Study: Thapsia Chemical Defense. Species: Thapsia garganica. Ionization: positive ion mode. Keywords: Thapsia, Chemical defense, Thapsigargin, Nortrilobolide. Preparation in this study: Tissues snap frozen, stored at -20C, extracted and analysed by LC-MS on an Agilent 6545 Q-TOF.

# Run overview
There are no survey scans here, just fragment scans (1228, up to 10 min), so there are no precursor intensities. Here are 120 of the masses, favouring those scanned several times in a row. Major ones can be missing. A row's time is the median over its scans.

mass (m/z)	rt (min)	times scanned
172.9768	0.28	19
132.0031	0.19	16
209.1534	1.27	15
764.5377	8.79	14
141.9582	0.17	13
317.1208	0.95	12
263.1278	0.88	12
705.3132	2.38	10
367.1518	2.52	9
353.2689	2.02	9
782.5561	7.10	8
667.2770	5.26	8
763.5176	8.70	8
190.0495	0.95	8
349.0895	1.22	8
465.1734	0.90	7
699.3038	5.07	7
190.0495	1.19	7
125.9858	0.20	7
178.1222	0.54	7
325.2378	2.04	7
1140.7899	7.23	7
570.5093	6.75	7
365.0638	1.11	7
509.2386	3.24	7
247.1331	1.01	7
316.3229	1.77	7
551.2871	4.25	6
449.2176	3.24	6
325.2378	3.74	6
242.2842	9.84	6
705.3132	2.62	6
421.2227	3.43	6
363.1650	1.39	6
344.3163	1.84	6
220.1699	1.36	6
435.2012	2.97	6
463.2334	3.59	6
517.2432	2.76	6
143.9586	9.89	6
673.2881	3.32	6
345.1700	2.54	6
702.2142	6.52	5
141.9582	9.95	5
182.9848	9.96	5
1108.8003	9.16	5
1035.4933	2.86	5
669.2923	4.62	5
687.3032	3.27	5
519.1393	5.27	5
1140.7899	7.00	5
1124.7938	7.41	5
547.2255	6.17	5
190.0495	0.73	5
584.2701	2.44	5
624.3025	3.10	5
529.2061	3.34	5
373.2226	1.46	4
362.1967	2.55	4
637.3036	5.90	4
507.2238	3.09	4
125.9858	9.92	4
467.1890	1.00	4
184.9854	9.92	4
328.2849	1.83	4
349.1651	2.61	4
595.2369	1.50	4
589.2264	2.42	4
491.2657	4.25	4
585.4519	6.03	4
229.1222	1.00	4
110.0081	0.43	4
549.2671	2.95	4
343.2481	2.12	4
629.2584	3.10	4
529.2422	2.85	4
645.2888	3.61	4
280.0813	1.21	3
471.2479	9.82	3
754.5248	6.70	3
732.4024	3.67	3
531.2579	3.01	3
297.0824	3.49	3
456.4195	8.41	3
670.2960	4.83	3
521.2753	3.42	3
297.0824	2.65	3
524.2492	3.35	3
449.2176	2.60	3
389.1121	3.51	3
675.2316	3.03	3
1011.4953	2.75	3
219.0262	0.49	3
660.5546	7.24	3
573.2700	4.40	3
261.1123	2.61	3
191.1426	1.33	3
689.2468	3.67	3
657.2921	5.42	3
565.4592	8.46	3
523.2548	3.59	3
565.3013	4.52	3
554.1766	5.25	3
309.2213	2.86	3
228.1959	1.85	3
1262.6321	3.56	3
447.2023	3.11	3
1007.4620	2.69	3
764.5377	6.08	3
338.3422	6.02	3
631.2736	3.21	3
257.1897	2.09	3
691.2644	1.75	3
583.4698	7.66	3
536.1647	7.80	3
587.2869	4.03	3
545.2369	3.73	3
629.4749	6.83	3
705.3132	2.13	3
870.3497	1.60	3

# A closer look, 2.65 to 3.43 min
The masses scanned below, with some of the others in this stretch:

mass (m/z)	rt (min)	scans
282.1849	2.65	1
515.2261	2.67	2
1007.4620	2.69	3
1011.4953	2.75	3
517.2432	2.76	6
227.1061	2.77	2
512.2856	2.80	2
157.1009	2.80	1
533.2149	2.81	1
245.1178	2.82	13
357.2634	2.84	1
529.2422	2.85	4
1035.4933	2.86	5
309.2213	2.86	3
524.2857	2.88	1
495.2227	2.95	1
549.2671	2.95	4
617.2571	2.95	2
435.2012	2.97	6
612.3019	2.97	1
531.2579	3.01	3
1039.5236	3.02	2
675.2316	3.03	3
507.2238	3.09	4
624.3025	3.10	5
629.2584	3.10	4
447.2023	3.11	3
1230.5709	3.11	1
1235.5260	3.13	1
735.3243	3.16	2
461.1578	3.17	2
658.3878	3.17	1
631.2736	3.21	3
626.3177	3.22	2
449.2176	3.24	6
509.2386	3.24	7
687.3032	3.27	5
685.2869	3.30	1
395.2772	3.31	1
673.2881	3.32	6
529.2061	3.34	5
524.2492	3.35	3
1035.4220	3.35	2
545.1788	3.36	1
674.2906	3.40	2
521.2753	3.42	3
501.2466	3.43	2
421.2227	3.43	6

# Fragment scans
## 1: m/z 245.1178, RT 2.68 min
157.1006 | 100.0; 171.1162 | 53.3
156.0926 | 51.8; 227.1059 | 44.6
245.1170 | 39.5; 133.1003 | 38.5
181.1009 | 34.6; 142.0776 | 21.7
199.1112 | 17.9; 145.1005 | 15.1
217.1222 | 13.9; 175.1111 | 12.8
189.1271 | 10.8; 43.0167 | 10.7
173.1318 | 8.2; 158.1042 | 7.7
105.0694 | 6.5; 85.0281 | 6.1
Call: Ion formula C15H17O3+; adduct and structure open. (p = 1.00).
Peaks: 43.0167 = C2H3O+; 85.0281 = C4H5O2+ loss of C11H12O; 105.0694 = C8H9+ loss of C7H8O3; 133.1003 = C10H13+ loss of C5H4O3; 142.0776 = C11H10+•; 145.1005 = C11H13+ loss of C4H4O3; 156.0926 = C12H12+•; 157.1006 = C12H13+ loss of C3H4O3; 171.1162 = C13H15+ loss of C2H2O3; 173.1318 = C13H17+ loss of C2O3; 175.1111 = C12H15O+ loss of C3H2O2; 181.1009 = C14H13+ loss of CH2O2 + H2O; 189.1271 = C13H17O+ loss of C2O2; 199.1112 = C14H15O+ loss of CH2O2; 217.1222 = C14H17O2+ loss of CO; 227.1059 = C15H15O2+ loss of H2O; 245.1170 = C15H17O3+ precursor

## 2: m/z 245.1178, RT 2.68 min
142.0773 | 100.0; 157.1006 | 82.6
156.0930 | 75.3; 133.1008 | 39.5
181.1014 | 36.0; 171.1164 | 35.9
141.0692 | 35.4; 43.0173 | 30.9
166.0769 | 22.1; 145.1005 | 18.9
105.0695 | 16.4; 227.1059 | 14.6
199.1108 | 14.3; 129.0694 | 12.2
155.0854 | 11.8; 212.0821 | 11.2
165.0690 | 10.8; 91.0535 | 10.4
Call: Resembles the [M+H-H2O]+ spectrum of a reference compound (CC1=C2CC3OC3(C)CCC3OC3(C)CC2(O)OC1=O, m/z 263.1278); the precursor differs by -H2O. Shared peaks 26, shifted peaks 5. Ion formula C15H17O3+. The scaffold is a hypothesis.
Peaks: 91.0535 = C7H7+ loss of C8H10O3; 105.0695 = C8H9+ loss of C7H8O3; 129.0694 = C10H9+ loss of C5H8O3; 133.1008 = C10H13+ loss of C5H4O3; 141.0692 = C11H9+ loss of C4H8O3; 142.0773 = C11H10+•; 145.1005 = C11H13+ loss of C4H4O3; 155.0854 = C12H11+ loss of C3H6O3; 156.0930 = C12H12+•; 157.1006 = C12H13+ loss of C3H4O3; 165.0690 = C13H9+; 166.0769 = C13H10+•; 171.1164 = C13H15+ loss of C2H2O3; 181.1014 = C14H13+ loss of CH2O2 + H2O; 199.1108 = C14H15O+ loss of CH2O2; 227.1059 = C15H15O2+ loss of H2O

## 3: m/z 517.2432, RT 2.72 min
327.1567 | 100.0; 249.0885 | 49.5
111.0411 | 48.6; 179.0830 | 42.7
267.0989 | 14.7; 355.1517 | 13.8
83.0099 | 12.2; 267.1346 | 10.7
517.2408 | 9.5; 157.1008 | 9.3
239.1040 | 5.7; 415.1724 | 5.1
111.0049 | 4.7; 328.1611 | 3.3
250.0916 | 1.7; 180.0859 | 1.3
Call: Tentative composition C28H37O9+. This scan alone may not settle the call. (p = 0.64).
Peaks: 157.1008 = C12H13+; 249.0885 = C17H13O2+; 267.0989 = C17H15O3+; 327.1567 = C20H23O4+ loss of C8H14O5; 355.1517 = C21H23O5+ loss of C7H14O4; 415.1724 = C23H27O7+ loss of C5H10O2; 517.2408 = C28H37O9+ precursor

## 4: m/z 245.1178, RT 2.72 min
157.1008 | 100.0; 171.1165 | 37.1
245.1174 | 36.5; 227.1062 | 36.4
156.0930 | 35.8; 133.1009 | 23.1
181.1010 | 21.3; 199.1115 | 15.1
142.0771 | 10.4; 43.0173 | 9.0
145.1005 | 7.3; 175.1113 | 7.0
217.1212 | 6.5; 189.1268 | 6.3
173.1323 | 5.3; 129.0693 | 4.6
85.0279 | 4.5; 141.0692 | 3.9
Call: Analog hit: 3-hydroxy-3,5a,9-trimethyl-3a,4,5,9b-tetrahydrobenzo[g][1]benzofuran-2,8-dione | CC1=C2C3OC(=O)C(C)(O)C3CCC2(C)C=CC1=O | [M+H]+ | delta -18.0106 | -H2O. 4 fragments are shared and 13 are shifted. That gives C15H17O3+. The link is tentative.
Peaks: 129.0693 = C10H9+ loss of C5H8O3; 141.0692 = C11H9+ loss of C4H8O3; 142.0771 = C11H10+•; 145.1005 = C11H13+ loss of C4H4O3; 156.0930 = C12H12+•; 157.1008 = C12H13+ loss of C3H4O3; 171.1165 = C13H15+ loss of C2H2O3; 175.1113 = C12H15O+ loss of C3H2O2; 181.1010 = C14H13+ loss of CH2O2 + H2O; 189.1268 = C13H17O+ loss of C2O2; 199.1115 = C14H15O+ loss of CH2O2; 217.1212 = C14H17O2+ loss of CO; 227.1062 = C15H15O2+ loss of H2O; 245.1174 = C15H17O3+ precursor

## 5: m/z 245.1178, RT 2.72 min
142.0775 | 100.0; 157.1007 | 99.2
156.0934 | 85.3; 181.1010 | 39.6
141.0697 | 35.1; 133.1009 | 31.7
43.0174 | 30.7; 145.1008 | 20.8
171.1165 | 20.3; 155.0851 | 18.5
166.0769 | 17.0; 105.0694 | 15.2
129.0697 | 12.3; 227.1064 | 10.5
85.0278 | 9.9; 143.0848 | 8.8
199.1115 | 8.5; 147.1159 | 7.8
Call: Level 3: related to the [M+H]+ ion of Pterosin A, Cc1cc2c(c(C)c1CCO)C(=O)C(C)(CO)C2, with -H4 (-4.0313 Da). 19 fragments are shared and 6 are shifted. Formula C15H16O3, [M+H]+. The link is tentative.
Peaks: 105.0694 = C8H9+ loss of C7H8O3; 129.0697 = C10H9+ loss of C5H8O3; 133.1009 = C10H13+ loss of C5H4O3; 141.0697 = C11H9+ loss of C4H8O3; 142.0775 = C11H10+•; 143.0848 = C11H11+ loss of C4H6O3; 145.1008 = C11H13+ loss of C4H4O3; 155.0851 = C12H11+ loss of C3H6O3; 156.0934 = C12H12+•; 157.1007 = C12H13+ loss of C3H4O3; 166.0769 = C13H10+•; 171.1165 = C13H15+ loss of C2H2O3; 181.1010 = C14H13+ loss of CH2O2 + H2O; 199.1115 = C14H15O+ loss of CH2O2

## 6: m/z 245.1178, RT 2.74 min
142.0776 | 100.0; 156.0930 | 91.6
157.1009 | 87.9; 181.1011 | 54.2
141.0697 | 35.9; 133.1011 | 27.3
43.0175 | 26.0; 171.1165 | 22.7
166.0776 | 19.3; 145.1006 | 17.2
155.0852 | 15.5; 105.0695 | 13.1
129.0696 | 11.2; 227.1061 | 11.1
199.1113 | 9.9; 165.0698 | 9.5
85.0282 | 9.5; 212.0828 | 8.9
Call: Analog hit: Pterosin A | Cc1cc2c(c(C)c1CCO)C(=O)C(C)(CO)C2 | [M+H]+ | delta -4.0313 | -H4. 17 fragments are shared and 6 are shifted. So [M+H]+ of C15H16O3. The formula is firmer than the structure.
Peaks: 105.0695 = C8H9+ loss of C7H8O3; 129.0696 = C10H9+ loss of C5H8O3; 133.1011 = C10H13+ loss of C5H4O3; 141.0697 = C11H9+ loss of C4H8O3; 142.0776 = C11H10+•; 145.1006 = C11H13+ loss of C4H4O3; 155.0852 = C12H11+ loss of C3H6O3; 156.0930 = C12H12+•; 157.1009 = C12H13+ loss of C3H4O3; 165.0698 = C13H9+; 166.0776 = C13H10+•; 171.1165 = C13H15+ loss of C2H2O3; 181.1011 = C14H13+ loss of CH2O2 + H2O; 199.1113 = C14H15O+ loss of CH2O2

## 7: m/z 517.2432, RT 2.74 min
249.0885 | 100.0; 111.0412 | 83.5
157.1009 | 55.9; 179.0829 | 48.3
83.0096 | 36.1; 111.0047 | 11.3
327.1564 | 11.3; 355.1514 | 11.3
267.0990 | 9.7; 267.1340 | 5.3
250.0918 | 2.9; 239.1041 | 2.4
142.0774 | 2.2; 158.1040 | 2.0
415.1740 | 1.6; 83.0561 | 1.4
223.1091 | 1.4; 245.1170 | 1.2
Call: C26H38NaO9+; most likely C26H38O9 as [M+Na]+. No structure assigned. Another ion of the same compound would help confirm this. (p = 0.71).
Peaks: 83.0096 = C2H4NaO2+; 111.0047 = C3H4NaO3+; 111.0412 = C4H8NaO2+; 157.1009 = C12H13+; 267.1340 = C16H20NaO2+; 355.1514 = C19H24NaO5+ loss of C7H14O4

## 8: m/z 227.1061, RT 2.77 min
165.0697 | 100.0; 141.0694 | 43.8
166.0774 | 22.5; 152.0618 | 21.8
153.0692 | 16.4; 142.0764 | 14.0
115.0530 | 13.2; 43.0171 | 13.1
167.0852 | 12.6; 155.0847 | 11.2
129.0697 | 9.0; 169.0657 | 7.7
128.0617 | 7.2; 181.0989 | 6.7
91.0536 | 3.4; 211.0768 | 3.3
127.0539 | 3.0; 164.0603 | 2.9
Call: Elutes with scan 5, and the two masses fit one molecule, C15H16O3, as [M+H]+ there and [M+H-H2O]+ here. The ion is then C15H15O2+.
Peaks: 43.0171 = C2H3O+ loss of C13H12O; 115.0530 = C9H7+ loss of C6H8O2; 129.0697 = C10H9+ loss of C5H6O2; 141.0694 = C11H9+ loss of C4H6O2; 142.0764 = C11H10+•; 152.0618 = C12H8+•; 153.0692 = C12H9+ loss of C3H6O2; 155.0847 = C12H11+ loss of C3H4O2; 165.0697 = C13H9+ loss of C2H6O2; 166.0774 = C13H10+•; 167.0852 = C13H11+ loss of C2H4O2

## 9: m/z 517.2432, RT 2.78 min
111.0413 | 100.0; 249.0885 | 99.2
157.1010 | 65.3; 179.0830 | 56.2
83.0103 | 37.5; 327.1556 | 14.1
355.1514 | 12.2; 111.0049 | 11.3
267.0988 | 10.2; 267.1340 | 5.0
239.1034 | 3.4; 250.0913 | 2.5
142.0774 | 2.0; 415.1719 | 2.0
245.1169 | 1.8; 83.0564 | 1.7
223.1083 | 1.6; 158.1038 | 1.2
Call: C26H38NaO9+; most likely C26H38O9 as [M+Na]+. No structure assigned. Another ion of the same compound would help confirm this. (p = 0.78).
Peaks: 83.0103 = C2H4NaO2+; 111.0049 = C3H4NaO3+; 111.0413 = C4H8NaO2+; 157.1010 = C12H13+; 267.1340 = C16H20NaO2+; 327.1556 = C18H24NaO4+ loss of C8H14O5; 355.1514 = C19H24NaO5+ loss of C7H14O4

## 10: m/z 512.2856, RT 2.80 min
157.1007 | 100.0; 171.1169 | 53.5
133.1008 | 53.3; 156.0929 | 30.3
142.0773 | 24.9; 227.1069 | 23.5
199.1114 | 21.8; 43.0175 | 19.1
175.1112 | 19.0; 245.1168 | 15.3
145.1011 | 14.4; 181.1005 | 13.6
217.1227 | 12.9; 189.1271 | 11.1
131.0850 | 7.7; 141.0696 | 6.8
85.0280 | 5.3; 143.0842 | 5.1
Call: Appears at about the same time as scan 7, and together they fit one molecule, C26H38O9, as [M+Na]+ there and [M+NH4]+ here. That would make the ion C26H42NO9+.
Peaks: 43.0175 = C2H3O+; 85.0280 = C4H5O2+; 131.0850 = C10H11+; 133.1008 = C10H13+; 141.0696 = C11H9+; 142.0773 = C11H10+•; 143.0842 = C11H11+; 145.1011 = C11H13+; 156.0929 = C12H12+•; 157.1007 = C12H13+; 171.1169 = C13H15+; 175.1112 = C12H15O+; 181.1005 = C14H13+; 189.1271 = C13H17O+; 199.1114 = C14H15O+; 217.1227 = C14H17O2+; 227.1069 = C15H15O2+; 245.1168 = C15H17O3+

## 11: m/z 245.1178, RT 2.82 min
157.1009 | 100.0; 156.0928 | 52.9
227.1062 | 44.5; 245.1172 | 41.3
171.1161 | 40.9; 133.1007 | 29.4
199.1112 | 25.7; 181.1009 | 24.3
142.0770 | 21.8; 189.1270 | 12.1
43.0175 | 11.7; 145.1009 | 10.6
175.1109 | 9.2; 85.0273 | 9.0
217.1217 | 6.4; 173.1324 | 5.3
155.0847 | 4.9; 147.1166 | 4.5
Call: Ion formula C15H17O3+; adduct and structure open. (p = 1.00).
Peaks: 43.0175 = C2H3O+; 85.0273 = C4H5O2+ loss of C11H12O; 133.1007 = C10H13+ loss of C5H4O3; 142.0770 = C11H10+•; 145.1009 = C11H13+ loss of C4H4O3; 147.1166 = C11H15+ loss of C4H2O3; 155.0847 = C12H11+ loss of C3H6O3; 156.0928 = C12H12+•; 157.1009 = C12H13+ loss of C3H4O3; 171.1161 = C13H15+ loss of C2H2O3; 173.1324 = C13H17+ loss of C2O3; 175.1109 = C12H15O+ loss of C3H2O2; 181.1009 = C14H13+ loss of CH2O2 + H2O; 189.1270 = C13H17O+ loss of C2O2; 199.1112 = C14H15O+ loss of CH2O2; 217.1217 = C14H17O2+ loss of CO; 227.1062 = C15H15O2+ loss of H2O; 245.1172 = C15H17O3+ precursor

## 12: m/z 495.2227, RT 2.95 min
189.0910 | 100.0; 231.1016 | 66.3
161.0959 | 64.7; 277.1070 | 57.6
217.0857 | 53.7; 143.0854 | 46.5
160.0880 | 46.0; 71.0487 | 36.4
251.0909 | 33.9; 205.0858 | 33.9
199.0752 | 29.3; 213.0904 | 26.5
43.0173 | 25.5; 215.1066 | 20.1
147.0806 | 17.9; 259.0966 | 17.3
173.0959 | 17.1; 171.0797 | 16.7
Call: Low-mass fragments fit 143.0854 C11H11+, 43.0173 C2H3O+. Formula candidates: C25H35O10+, score 0.33. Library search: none.

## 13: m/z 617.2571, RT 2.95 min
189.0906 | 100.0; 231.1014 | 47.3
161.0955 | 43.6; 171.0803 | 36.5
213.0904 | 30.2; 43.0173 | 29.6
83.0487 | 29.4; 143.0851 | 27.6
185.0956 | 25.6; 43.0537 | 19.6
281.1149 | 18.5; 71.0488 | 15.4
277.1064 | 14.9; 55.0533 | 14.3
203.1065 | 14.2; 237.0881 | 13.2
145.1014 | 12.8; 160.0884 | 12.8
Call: Tentatively CC=C(C)C(=O)OC1C(C)=C2C(C1OC(=O)CCC)C(C)(OC(C)=O)CC(OC(=O)CCC)C1(O)C2OC(=O)C1(C)O (C30H42O12, [M+Na]+). This scan alone may not settle the call. (p = 0.66).
Peaks: 43.0173 = C2H3O+; 43.0537 = C3H7+; 55.0533 = C4H7+; 71.0488 = C4H7O+; 83.0487 = C5H7O+; 143.0851 = C11H11+; 145.1014 = C11H13+; 160.0884 = C11H12O+•; 161.0955 = C11H13O+; 171.0803 = C12H11O+; 185.0956 = C13H13O+; 189.0906 = C12H13O2+; 203.1065 = C13H15O2+; 213.0904 = C14H13O2+; 231.1014 = C14H15O3+; 237.0881 = C14H14NaO2+; 277.1064 = C15H17O5+
Chance of each structure for C30H42O12 [M+Na]+: CC=C(C)C(=O)OC1C(C)=C2C(C1OC(=O)CCC)C(C)(OC(C)=O)CC(OC(=O)CCC)C1(O)C2OC(=O)C1(C)O (0.66); not listed (0.34)

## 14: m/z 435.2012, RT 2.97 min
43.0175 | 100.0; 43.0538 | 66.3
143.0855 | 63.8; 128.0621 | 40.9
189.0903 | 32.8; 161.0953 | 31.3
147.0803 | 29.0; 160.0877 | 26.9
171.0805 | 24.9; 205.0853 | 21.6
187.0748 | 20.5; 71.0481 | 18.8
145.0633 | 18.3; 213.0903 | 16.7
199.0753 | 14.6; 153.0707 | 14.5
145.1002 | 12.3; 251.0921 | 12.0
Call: Tentative composition C23H31O8+. (p = 0.56).
Peaks: 43.0175 = C2H3O+; 43.0538 = C3H7+; 71.0481 = C4H7O+; 128.0621 = C10H8+•; 143.0855 = C11H11+; 145.0633 = C10H9O+; 145.1002 = C11H13+; 147.0803 = C10H11O+; 160.0877 = C11H12O+•; 161.0953 = C11H13O+; 171.0805 = C12H11O+; 187.0748 = C12H11O2+; 189.0903 = C12H13O2+; 199.0753 = C13H11O2+; 205.0853 = C12H13O3+; 213.0903 = C14H13O2+; 251.0921 = C13H15O5+ loss of C10H16O3

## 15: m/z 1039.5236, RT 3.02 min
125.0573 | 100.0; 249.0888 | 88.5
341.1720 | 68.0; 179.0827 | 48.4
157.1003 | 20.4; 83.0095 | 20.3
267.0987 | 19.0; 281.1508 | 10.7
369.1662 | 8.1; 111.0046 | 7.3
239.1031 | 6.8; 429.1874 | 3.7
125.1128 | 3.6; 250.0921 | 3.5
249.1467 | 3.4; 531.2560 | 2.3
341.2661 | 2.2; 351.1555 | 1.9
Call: Tentative composition C54H80NaO18+. (p = 0.71).
Peaks: 83.0095 = C2H4NaO2+; 111.0046 = C3H4NaO3+; 125.0573 = C5H10NaO2+; 157.1003 = C12H13+; 239.1031 = C14H16NaO2+; 267.0987 = C15H16NaO3+

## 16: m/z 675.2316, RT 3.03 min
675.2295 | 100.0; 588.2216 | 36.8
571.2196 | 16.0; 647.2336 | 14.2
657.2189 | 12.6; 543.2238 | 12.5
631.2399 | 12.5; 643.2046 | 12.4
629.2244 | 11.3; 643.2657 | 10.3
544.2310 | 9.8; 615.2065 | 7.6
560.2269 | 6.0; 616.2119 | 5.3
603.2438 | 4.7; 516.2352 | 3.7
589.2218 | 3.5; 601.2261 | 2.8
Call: Precursor loses H2O to 657.2189, CO to 647.2336, CH4O to 643.2046, CO2 to 631.2399. Formula candidates: C33H39O15+, score 0.63. The first would be C33H38O15 as [M+H]+. Assuming C33H39O15+: assigned product ions: 657.2189 C33H37O14+, 647.2336 C32H39O14+, 643.2046 C32H35O14+, 631.2399 C32H39O13+, 629.2244 C32H37O13+, 615.2065 C31H35O13+, 603.2438 C31H39O12+, 601.2261 C31H37O12+, 589.2218 C30H37O12+, 571.2196 C30H35O11+, 543.2238 C29H35O10+. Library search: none.

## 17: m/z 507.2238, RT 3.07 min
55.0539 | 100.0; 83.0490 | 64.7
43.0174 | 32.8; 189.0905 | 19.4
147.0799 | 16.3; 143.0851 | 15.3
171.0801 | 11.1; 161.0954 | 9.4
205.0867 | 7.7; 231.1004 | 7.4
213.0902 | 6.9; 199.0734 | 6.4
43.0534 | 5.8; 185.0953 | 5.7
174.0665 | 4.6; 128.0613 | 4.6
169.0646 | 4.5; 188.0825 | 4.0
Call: Tentative composition C26H35O10+. (p = 0.59).
Peaks: 43.0174 = C2H3O+; 43.0534 = C3H7+; 55.0539 = C4H7+; 83.0490 = C5H7O+; 143.0851 = C11H11+; 147.0799 = C10H11O+; 161.0954 = C11H13O+; 169.0646 = C12H9O+; 171.0801 = C12H11O+; 185.0953 = C13H13O+; 189.0905 = C12H13O2+; 199.0734 = C13H11O2+; 205.0867 = C12H13O3+; 213.0902 = C14H13O2+; 231.1004 = C14H15O3+

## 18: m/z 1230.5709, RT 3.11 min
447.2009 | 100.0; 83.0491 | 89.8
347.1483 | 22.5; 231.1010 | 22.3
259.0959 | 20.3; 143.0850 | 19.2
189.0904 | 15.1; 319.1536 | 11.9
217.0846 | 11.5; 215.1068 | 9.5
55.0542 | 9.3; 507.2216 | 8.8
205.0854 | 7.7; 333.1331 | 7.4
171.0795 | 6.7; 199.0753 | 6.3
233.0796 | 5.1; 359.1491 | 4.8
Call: Tentative composition C62H88NO24+. Another ion of the same compound would help confirm this. (p = 0.73).
Peaks: 55.0542 = C4H7+; 83.0491 = C5H7O+; 143.0850 = C11H11+; 171.0795 = C12H11O+; 189.0904 = C12H13O2+; 199.0753 = C13H11O2+; 205.0854 = C12H13O3+; 215.1068 = C14H15O2+; 217.0846 = C13H13O3+; 231.1010 = C14H15O3+; 233.0796 = C13H13O4+; 259.0959 = C15H15O4+; 319.1536 = C18H23O5+; 333.1331 = C18H21O6+; 347.1483 = C19H23O6+; 359.1491 = C20H23O6+; 447.2009 = C24H31O8+; 507.2216 = C26H35O10+

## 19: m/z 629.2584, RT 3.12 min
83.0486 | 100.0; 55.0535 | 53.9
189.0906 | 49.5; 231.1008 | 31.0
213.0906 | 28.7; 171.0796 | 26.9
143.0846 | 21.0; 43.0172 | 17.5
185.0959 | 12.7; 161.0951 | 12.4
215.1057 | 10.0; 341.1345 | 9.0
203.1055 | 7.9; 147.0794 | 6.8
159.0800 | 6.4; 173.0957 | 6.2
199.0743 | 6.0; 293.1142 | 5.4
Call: Tentative composition C31H42NaO12+. This scan alone may not settle the call. (p = 0.79).
Peaks: 43.0172 = C2H3O+; 55.0535 = C4H7+; 83.0486 = C5H7O+; 143.0846 = C11H11+; 147.0794 = C10H11O+; 159.0800 = C11H11O+; 161.0951 = C11H13O+; 171.0796 = C12H11O+; 173.0957 = C12H13O+; 185.0959 = C13H13O+; 189.0906 = C12H13O2+; 199.0743 = C13H11O2+; 203.1055 = C13H15O2+; 213.0906 = C14H13O2+; 215.1057 = C14H15O2+; 231.1008 = C14H15O3+; 341.1345 = C18H22NaO5+

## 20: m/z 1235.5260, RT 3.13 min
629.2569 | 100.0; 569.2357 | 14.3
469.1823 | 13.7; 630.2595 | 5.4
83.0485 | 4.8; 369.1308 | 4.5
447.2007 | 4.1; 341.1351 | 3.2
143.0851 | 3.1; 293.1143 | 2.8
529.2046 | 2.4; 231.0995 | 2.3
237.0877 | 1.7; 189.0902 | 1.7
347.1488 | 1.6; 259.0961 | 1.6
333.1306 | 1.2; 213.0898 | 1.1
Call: Tentative composition C62H84NaO24+. Some main peaks are unassigned, so the spectrum may be mixed.

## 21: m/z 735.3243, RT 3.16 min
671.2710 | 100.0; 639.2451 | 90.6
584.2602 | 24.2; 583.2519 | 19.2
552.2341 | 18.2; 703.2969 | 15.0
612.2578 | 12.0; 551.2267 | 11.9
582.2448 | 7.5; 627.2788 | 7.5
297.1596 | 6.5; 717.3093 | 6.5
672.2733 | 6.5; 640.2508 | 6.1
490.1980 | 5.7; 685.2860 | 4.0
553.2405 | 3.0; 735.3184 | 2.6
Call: Precursor loses CH4O to 703.2969. Formula candidates: C39H51N4O6S2+, score 0.25. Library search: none.

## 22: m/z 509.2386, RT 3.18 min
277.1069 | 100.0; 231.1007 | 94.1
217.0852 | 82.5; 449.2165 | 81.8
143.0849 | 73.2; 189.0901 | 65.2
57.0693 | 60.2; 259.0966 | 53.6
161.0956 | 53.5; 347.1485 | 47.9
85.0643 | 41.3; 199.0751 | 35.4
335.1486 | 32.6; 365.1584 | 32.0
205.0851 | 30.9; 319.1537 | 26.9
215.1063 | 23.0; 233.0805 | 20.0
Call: Tentative composition C26H37O10+. (p = 0.77).
Peaks: 57.0693 = C4H9+; 85.0643 = C5H9O+; 143.0849 = C11H11+; 161.0956 = C11H13O+; 189.0901 = C12H13O2+; 199.0751 = C13H11O2+; 205.0851 = C12H13O3+; 215.1063 = C14H15O2+; 217.0852 = C13H13O3+; 231.1007 = C14H15O3+; 233.0805 = C13H13O4+; 259.0966 = C15H15O4+; 277.1069 = C15H17O5+; 319.1537 = C18H23O5+ loss of C8H14O5; 335.1486 = C18H23O6+ loss of C8H14O4; 347.1485 = C19H23O6+ loss of C7H14O4; 365.1584 = C19H25O7+ loss of C7H12O3; 449.2165 = C24H33O8+ loss of C2H4O2

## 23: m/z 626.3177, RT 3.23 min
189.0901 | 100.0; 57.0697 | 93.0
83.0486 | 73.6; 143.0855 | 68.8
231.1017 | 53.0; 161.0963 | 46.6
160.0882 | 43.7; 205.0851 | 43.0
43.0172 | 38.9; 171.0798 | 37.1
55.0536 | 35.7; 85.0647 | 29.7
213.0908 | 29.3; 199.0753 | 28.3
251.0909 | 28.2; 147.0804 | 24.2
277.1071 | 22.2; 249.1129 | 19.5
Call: C31H48NO12+; most likely C31H44O12 as [M+NH4]+. No structure assigned. (p = 0.96). Class: Carboxylic acids and derivatives.
Peaks: 43.0172 = C2H3O+; 55.0536 = C4H7+; 57.0697 = C4H9+; 83.0486 = C5H7O+; 85.0647 = C5H9O+; 143.0855 = C11H11+; 147.0804 = C10H11O+; 160.0882 = C11H12O+•; 161.0963 = C11H13O+; 171.0798 = C12H11O+; 189.0901 = C12H13O2+; 199.0753 = C13H11O2+; 205.0851 = C12H13O3+; 213.0908 = C14H13O2+; 231.1017 = C14H15O3+; 249.1129 = C14H17O4+; 251.0909 = C13H15O5+; 277.1071 = C15H17O5+
Chance of each structure for C31H44O12 [M+NH4]+: CC=C(C)C(=O)OC1C(C)=C2C(C1OC(=O)CC(C)C)C(C)(OC(C)=O)CC(OC(=O)CCC)C1(O)C2OC(=O)C1(C)O (0.17); CC=C(C)C(=O)OC1C(C)=C2C(C1OC(=O)CCCC)C(C)(OC(C)=O)CC(OC(=O)CCC)C1(O)C2OC(=O)C1(C)O (0.06); not listed (0.77)

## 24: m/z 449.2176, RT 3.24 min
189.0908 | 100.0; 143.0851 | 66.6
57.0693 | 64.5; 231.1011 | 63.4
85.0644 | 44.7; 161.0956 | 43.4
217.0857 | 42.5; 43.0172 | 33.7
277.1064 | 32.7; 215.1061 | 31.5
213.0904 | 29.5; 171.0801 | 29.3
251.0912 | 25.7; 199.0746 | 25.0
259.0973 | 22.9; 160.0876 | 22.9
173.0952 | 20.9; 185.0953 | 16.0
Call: Likely calcium adduct ion: CaC18H37N2O8+. (p = 0.61)

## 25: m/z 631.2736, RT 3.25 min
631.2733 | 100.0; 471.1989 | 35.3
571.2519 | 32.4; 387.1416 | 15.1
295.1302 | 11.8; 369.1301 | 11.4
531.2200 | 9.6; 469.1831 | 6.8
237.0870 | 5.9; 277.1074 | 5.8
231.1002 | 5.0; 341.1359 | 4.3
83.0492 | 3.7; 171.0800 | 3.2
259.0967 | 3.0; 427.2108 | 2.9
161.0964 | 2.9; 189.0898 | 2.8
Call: Appears at about the same time as scan 23, and together they fit one molecule, C31H44O12, as [M+NH4]+ there and [M+Na]+ here. [M+Na]+ of C31H44O12; a weak lead is CC=C(C)C(=O)OC1C(C)=C2C(C1OC(=O)CC(C)C)C(C)(OC(C)=O)CC(OC(=O)CCC)C1(O)C2OC(=O)C1(C)O or something close to it. (p = 0.51). Class: Carboxylic acids and derivatives.
Peaks: 83.0492 = C5H7O+; 161.0964 = C11H13O+; 171.0800 = C12H11O+; 189.0898 = C12H13O2+; 237.0870 = C14H14NaO2+; 259.0967 = C15H15O4+; 277.1074 = C15H17O5+; 469.1831 = C24H30NaO8+ loss of C7H14O4; 631.2733 = C31H44NaO12+ precursor
Chance of each structure for C31H44O12 [M+Na]+: CC=C(C)C(=O)OC1C(C)=C2C(C1OC(=O)CC(C)C)C(C)(OC(C)=O)CC(OC(=O)CCC)C1(O)C2OC(=O)C1(C)O (0.13); CC=C(C)C(=O)OC1C(C)=C2C(C1OC(=O)CCCC)C(C)(OC(C)=O)CC(OC(=O)CCC)C1(O)C2OC(=O)C1(C)O (0.07); CC=C(C)C(=O)OC1C(C)=C2C(C1OC(=O)CCC)C(C)(OC(C)=O)CC(OC(=O)C(C)CC)C1(O)C2OC(=O)C1(C)O (in silico) (0.05); not listed (0.75)

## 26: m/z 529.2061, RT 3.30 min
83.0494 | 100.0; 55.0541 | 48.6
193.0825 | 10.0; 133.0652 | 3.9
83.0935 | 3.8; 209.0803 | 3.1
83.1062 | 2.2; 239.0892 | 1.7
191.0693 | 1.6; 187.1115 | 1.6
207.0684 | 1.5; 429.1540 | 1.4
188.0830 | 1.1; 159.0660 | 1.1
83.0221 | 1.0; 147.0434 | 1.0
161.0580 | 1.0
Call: Tentatively Neohelmanthicin A, CC=C(C)C(=O)OC(c1cc(OC)c2c(c1)OCO2)C(C)OC(=O)C(C)(O)C(C)OC(=O)C(C)=CC (C26H34O10, [M+Na]+). (p = 0.60).
Peaks: 55.0541 = C4H7+; 83.0494 = C5H7O+; 193.0825 = C9H14NaO3+
Chance of each structure for C26H34O10 [M+Na]+: Neohelmanthicin A, CC=C(C)C(=O)OC(c1cc(OC)c2c(c1)OCO2)C(C)OC(=O)C(C)(O)C(C)OC(=O)C(C)=CC (0.60); not listed (0.40)

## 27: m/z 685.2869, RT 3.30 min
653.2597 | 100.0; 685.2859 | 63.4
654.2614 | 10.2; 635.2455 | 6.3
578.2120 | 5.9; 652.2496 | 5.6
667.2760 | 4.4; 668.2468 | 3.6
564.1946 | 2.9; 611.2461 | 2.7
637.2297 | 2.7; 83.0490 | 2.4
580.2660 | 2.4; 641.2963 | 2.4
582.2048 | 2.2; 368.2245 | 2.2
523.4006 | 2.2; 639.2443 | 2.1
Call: Tentative composition C37H41N4O9+. The call may need more than this one scan. (p = 0.55).
Peaks: 635.2455 = C36H35N4O7+; 653.2597 = C36H37N4O8+ loss of CH4O; 667.2760 = C37H39N4O8+ loss of H2O; 685.2859 = C37H41N4O9+ precursor

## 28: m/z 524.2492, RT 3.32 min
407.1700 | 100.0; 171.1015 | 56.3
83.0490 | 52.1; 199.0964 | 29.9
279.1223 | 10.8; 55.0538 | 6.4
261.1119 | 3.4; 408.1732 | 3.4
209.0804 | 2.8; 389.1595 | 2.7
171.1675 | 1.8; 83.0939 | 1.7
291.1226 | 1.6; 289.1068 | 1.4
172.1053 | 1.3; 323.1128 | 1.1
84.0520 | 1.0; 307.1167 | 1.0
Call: Appears at about the same time as scan 26, and together they fit one molecule, C26H34O10, as [M+Na]+ there and [M+NH4]+ here. Tentatively Neohelmanthicin A, CC=C(C)C(=O)OC(c1cc(OC)c2c(c1)OCO2)C(C)OC(=O)C(C)(O)C(C)OC(=O)C(C)=CC (C26H34O10, [M+NH4]+). (p = 0.53). Class: Benzodioxoles.
Peaks: 55.0538 = C4H7+; 83.0490 = C5H7O+; 171.1015 = C9H15O3+; 199.0964 = C10H15O4+; 279.1223 = C15H19O5+; 407.1700 = C21H27O8+ loss of C5H11NO2
Chance of each structure for C26H34O10 [M+NH4]+: Neohelmanthicin A, CC=C(C)C(=O)OC(c1cc(OC)c2c(c1)OCO2)C(C)OC(=O)C(C)(O)C(C)OC(=O)C(C)=CC (0.53); CC=C(C)C(=O)OC(c1cc(OC)c2c(c1)OCO2)C(C)OC(=O)C(C)(OC(=O)C(C)=CC)C(C)O (0.04); not listed (0.43)

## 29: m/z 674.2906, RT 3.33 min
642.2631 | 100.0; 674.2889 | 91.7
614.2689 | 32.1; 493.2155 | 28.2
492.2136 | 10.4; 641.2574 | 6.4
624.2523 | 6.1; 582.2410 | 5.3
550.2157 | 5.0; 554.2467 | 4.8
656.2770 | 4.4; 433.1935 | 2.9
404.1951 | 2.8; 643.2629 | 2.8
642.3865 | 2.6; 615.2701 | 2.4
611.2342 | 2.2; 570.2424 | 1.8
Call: C36H41N4O9+; most likely C36H40N4O9 as [M+H]+. No structure assigned. (p = 0.84) Class: Tetrapyrroles and derivatives. The selected precursor is its M+1 isotope peak.

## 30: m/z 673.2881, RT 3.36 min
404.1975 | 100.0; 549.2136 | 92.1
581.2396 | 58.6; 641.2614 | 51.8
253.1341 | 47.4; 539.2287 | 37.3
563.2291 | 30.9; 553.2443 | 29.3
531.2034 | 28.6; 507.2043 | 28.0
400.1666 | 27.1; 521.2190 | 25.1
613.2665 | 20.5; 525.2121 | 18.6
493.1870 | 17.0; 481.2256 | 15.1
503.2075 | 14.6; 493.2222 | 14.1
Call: C36H41N4O9+; most likely C36H40N4O9 as [M+H]+. No structure assigned. (p = 0.81).
Peaks: 253.1341 = C16H17N2O+; 493.2222 = C30H29N4O3+ loss of C6H12O6; 581.2396 = C33H33N4O6+ loss of C3H8O3; 613.2665 = C34H37N4O7+ loss of C2H4O2; 641.2614 = C35H37N4O8+ loss of CH4O

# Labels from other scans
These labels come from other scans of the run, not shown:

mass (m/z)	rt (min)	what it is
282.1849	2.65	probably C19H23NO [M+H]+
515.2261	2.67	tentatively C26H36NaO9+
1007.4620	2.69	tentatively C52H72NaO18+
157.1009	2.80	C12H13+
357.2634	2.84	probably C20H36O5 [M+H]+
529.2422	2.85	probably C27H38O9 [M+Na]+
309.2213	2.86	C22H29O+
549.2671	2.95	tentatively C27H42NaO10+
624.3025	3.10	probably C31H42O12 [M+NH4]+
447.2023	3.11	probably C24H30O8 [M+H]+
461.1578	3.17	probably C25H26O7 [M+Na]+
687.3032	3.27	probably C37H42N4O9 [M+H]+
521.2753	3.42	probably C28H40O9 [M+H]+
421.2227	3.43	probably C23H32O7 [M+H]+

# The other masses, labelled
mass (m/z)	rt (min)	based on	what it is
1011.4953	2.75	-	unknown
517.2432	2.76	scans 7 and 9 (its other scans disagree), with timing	probably [M+Na]+ of the molecule that gives 512.2856 (C26H38O9)
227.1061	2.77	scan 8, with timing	probably [M+H-H2O]+ of the molecule that gives 245.1178 (C15H16O3)
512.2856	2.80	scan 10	probably C26H38O9 [M+NH4]+
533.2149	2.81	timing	probably [M+K]+ of the molecule that gives 512.2856 (C26H38O9)
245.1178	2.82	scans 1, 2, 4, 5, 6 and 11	probably C15H16O3 [M+H]+
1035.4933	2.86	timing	probably [2M+Na]+ of the molecule that gives 529.2422 (C27H38O9)
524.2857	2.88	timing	probably [M+NH4]+ of the molecule that gives 529.2422 (C27H38O9)
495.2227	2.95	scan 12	unknown
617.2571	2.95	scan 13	tentatively CC=C(C)C(=O)OC1C(C)=C2C(C1OC(=O)CCC)C(C)(OC(C)=O)CC(OC(=O)CCC)C1(O)C2OC(=O)C1(C)O, C30H42O12 [M+Na]+
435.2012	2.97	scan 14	tentatively C23H31O8+
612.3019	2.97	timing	probably [M+NH4]+ of the molecule that gives 617.2571 (C30H42O12)
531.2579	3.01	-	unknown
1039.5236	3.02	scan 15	tentatively C54H80NaO18+
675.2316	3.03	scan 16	unknown
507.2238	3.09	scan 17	tentatively C26H35O10+
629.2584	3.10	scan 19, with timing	probably [M+Na]+ of the molecule that gives 624.3025 (C31H42O12)
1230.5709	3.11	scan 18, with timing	probably [2M+NH4]+ of the molecule that gives 624.3025 (C31H42O12)
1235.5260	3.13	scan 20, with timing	probably [2M+Na]+ of the molecule that gives 624.3025 (C31H42O12)
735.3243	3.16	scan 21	unknown
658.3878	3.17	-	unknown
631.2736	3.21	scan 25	tentatively CC=C(C)C(=O)OC1C(C)=C2C(C1OC(=O)CC(C)C)C(C)(OC(C)=O)CC(OC(=O)CCC)C1(O)C2OC(=O)C1(C)O or an isomer, C31H44O12 [M+Na]+
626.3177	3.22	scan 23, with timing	probably [M+NH4]+ of the molecule that gives 631.2736 (C31H44O12)
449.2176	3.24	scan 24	probably a calcium adduct ion
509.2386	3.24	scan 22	tentatively C26H37O10+
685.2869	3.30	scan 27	tentatively C37H41N4O9+
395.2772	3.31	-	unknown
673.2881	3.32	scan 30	probably C36H40N4O9 [M+H]+
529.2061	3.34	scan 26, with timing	probably [M+Na]+ of the molecule that gives 524.2492 (tentatively Neohelmanthicin A)
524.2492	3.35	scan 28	tentatively Neohelmanthicin A, C26H34O10 [M+NH4]+
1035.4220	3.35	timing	probably [2M+Na]+ of the molecule that gives 524.2492 (tentatively Neohelmanthicin A)
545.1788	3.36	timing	probably [M+K]+ of the molecule that gives 524.2492 (tentatively Neohelmanthicin A)
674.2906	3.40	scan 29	perhaps an isotope peak of C36H41N4O9+
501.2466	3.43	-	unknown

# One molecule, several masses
- At 2.80 min, 3 masses probably come from one molecule, C26H38O9: 512.2856 [M+NH4]+, 517.2432 [M+Na]+ and 533.2149 [M+K]+.
- At 2.82 min, 2 masses probably come from one molecule, C15H16O3: 245.1178 [M+H]+ and 227.1061 [M+H-H2O]+.
- At 2.85 min, 3 masses probably come from one molecule, C27H38O9: 529.2422 [M+Na]+, 524.2857 [M+NH4]+ and 1035.4933 [2M+Na]+.
- At 2.95 min, 2 masses probably come from one molecule, tentatively CC=C(C)C(=O)OC1C(C)=C2C(C1OC(=O)CCC)C(C)(OC(C)=O)CC(OC(=O)CCC)C1(O)C2OC(=O)C1(C)O (C30H42O12): 617.2571 [M+Na]+ and 612.3019 [M+NH4]+.
- At 3.10 min, 4 masses probably come from one molecule, C31H42O12: 624.3025 [M+NH4]+, 629.2584 [M+Na]+, 1235.5260 [2M+Na]+ and 1230.5709 [2M+NH4]+.
- At 3.21 min, 2 masses probably come from one molecule, tentatively CC=C(C)C(=O)OC1C(C)=C2C(C1OC(=O)CC(C)C)C(C)(OC(C)=O)CC(OC(=O)CCC)C1(O)C2OC(=O)C1(C)O or an isomer (C31H44O12): 631.2736 [M+Na]+ and 626.3177 [M+NH4]+.
- At 3.35 min, 4 masses probably come from one molecule, tentatively Neohelmanthicin A (C26H34O10): 524.2492 [M+NH4]+, 529.2061 [M+Na]+, 545.1788 [M+K]+ and 1035.4220 [2M+Na]+.